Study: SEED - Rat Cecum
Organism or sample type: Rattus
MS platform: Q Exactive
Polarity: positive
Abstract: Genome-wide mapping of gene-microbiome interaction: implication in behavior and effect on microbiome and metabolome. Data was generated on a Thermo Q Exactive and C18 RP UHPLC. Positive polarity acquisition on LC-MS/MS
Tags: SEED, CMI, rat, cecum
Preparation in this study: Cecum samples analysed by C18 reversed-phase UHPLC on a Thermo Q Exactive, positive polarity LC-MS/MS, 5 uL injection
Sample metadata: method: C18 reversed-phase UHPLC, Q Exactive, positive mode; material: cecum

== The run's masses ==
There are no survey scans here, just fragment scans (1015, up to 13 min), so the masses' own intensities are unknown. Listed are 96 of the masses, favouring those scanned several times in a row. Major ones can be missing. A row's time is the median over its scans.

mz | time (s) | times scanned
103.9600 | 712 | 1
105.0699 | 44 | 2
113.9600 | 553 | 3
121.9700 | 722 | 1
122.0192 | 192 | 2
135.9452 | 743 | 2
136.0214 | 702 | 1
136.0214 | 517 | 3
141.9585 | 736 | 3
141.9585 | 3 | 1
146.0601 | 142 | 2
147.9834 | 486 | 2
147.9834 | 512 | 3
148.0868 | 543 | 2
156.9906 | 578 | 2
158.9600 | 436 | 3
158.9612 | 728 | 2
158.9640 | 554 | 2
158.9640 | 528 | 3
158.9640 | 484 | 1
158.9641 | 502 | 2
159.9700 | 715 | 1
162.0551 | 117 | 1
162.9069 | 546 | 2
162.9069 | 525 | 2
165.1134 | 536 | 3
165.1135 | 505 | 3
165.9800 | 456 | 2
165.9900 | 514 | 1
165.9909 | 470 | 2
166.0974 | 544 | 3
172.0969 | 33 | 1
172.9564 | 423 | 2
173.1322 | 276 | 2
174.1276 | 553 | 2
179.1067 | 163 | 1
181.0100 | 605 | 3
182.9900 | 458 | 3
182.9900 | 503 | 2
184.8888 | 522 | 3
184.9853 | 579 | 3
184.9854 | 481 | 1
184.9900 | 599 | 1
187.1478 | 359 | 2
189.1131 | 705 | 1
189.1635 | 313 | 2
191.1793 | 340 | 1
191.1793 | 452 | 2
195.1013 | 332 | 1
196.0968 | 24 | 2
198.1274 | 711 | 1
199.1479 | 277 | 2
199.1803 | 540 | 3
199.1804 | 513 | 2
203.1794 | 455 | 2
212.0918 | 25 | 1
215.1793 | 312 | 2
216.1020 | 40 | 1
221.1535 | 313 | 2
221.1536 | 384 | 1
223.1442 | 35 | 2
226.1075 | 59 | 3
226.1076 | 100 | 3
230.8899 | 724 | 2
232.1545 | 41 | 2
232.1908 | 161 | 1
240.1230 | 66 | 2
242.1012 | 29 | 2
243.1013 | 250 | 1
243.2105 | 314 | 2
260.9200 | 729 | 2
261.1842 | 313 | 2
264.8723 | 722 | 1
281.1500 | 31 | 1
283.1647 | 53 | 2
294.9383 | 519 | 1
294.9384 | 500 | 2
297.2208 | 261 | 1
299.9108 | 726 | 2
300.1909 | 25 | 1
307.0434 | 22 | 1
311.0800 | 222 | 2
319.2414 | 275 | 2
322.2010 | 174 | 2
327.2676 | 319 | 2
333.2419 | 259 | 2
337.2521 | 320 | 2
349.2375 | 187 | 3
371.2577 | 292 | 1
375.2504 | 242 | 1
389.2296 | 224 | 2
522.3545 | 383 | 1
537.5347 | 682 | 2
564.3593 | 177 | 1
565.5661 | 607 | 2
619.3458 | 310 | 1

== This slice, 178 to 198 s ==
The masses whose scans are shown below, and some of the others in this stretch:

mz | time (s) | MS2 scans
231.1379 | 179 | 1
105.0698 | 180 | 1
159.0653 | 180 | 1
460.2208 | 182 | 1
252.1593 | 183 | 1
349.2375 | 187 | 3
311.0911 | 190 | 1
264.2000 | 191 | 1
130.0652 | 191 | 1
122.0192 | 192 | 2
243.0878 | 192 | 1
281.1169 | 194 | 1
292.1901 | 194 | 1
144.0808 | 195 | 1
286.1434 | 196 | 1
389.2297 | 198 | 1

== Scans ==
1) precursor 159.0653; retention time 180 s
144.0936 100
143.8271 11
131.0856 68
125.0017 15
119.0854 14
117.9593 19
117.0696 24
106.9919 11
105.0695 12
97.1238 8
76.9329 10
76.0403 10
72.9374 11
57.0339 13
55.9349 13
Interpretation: Ion formula probably C7H11O4+. A better scan would help confirm this.

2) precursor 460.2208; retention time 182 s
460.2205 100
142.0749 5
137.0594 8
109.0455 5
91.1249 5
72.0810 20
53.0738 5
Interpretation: Ion formula probably C25H31N3NaO4+. A better scan would help confirm this. Estimated probability 0.81.
Ranked candidates for C25H31N3O4 [M+Na]+: Dicoumaroyl Spermidine, O=C(C=Cc1ccc(O)cc1)NCCCCNCCCNC(=O)C=Cc1ccc(O)cc1, p=10%; O=C1CC(c2ccc(O)cc2)NCCCN(C(=O)C=Cc2ccc(O)cc2)CCCCN1, p=9%; Lunarine, O=C1CCC23C=CC(=O)NCCCCNCCCNC(=O)C=Cc4ccc(c2c4)OC3C1, p=6%; other, p=75%
Assigned peaks: m/z 460.2205 C25H31N3NaO4+ precursor; m/z 137.0594 C8H9O2+; m/z 72.0810 C4H10N+

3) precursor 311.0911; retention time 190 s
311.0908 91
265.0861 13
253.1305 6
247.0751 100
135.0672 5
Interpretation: Ion C18H15O5+, likely [M+H]+ of C18H14O5; structure open. Estimated probability 0.73.
Ranked candidates for C18H14O5 [M+H]+: Cc1ccc2occ(-c3ccc(O)c(C=O)c3)c(=O)c2c1CO, p=6%; 7,8,10-trihydroxy-7,8,9,10-tetrahydrotetracene-5,12-dione, O=C1c2ccccc2C(=O)c2cc3c(cc21)C(O)CC(O)C3O, p=4%; other, p=90%
Assigned peaks: m/z 311.0908 C18H15O5+ precursor; m/z 265.0861 C17H13O3+ loss of CH2O2; m/z 247.0751 C17H11O2+ loss of CH2O2 + H2O

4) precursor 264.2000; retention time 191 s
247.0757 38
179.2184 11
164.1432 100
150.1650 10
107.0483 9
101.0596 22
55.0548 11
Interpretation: By mass alone: 55.0548 C4H7+. No confident formula. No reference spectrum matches.

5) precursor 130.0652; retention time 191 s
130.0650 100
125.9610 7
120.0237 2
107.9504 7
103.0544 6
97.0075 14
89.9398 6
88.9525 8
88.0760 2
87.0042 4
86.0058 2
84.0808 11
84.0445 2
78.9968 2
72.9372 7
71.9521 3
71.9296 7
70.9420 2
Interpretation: Ion formula probably C9H8N+. This ion alone may not settle the call.

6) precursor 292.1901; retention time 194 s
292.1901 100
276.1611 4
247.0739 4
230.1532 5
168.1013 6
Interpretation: Ion C17H26NO3+, likely [M+H]+ of C17H25NO3; structure open. Estimated probability 0.79.
Assigned peaks: m/z 292.1901 C17H26NO3+ precursor; m/z 230.1532 C15H20NO+ loss of C2H6O2; m/z 168.1013 C9H14NO2+

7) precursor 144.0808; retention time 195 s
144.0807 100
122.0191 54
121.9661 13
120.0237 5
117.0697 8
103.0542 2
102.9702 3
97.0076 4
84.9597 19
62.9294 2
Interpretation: Ion formula C10H10N+; adduct and structure open. Possibly formed in the source.

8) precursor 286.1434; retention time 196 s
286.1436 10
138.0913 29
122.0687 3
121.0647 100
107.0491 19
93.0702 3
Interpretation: [M+H]+ of C17H19NO3, probably 3-(4-hydroxyphenyl)-N-[2-(4-hydroxyphenyl)ethyl]propanamide, O=C(CCc1ccc(O)cc1)NCCc1ccc(O)cc1. Estimated probability 0.72. Class: Phenols.
Ranked candidates for C17H19NO3 [M+H]+: 3-(4-hydroxyphenyl)-N-[2-(4-hydroxyphenyl)ethyl]propanamide, O=C(CCc1ccc(O)cc1)NCCc1ccc(O)cc1, p=72%; other, p=28%
Assigned peaks: m/z 286.1436 C17H20NO3+ precursor; m/z 138.0913 C8H12NO+ from *NCCc1ccc(O)cc1; m/z 121.0647 C8H9O+ from *CCc1ccc(O)cc1; m/z 107.0491 C7H7O+ hydroxybenzyl

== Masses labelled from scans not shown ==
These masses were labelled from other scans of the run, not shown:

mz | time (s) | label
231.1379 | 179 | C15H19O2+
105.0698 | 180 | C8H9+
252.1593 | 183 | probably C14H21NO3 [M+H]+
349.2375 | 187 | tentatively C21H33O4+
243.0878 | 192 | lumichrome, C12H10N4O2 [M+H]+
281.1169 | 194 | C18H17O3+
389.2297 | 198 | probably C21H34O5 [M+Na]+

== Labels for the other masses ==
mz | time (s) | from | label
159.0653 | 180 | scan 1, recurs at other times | tentatively C7H11O4+ (perhaps background, or a peak's tail)
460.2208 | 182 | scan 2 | tentatively C25H31N3NaO4+
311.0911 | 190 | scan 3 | probably C18H14O5 [M+H]+
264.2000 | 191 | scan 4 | unassigned
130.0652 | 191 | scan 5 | tentatively C9H8N+
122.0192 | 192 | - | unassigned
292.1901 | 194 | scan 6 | probably C17H25NO3 [M+H]+
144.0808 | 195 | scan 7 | probably C10H10N+
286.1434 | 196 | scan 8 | likely 3-(4-hydroxyphenyl)-N-[2-(4-hydroxyphenyl)ethyl]propanamide, C17H19NO3 [M+H]+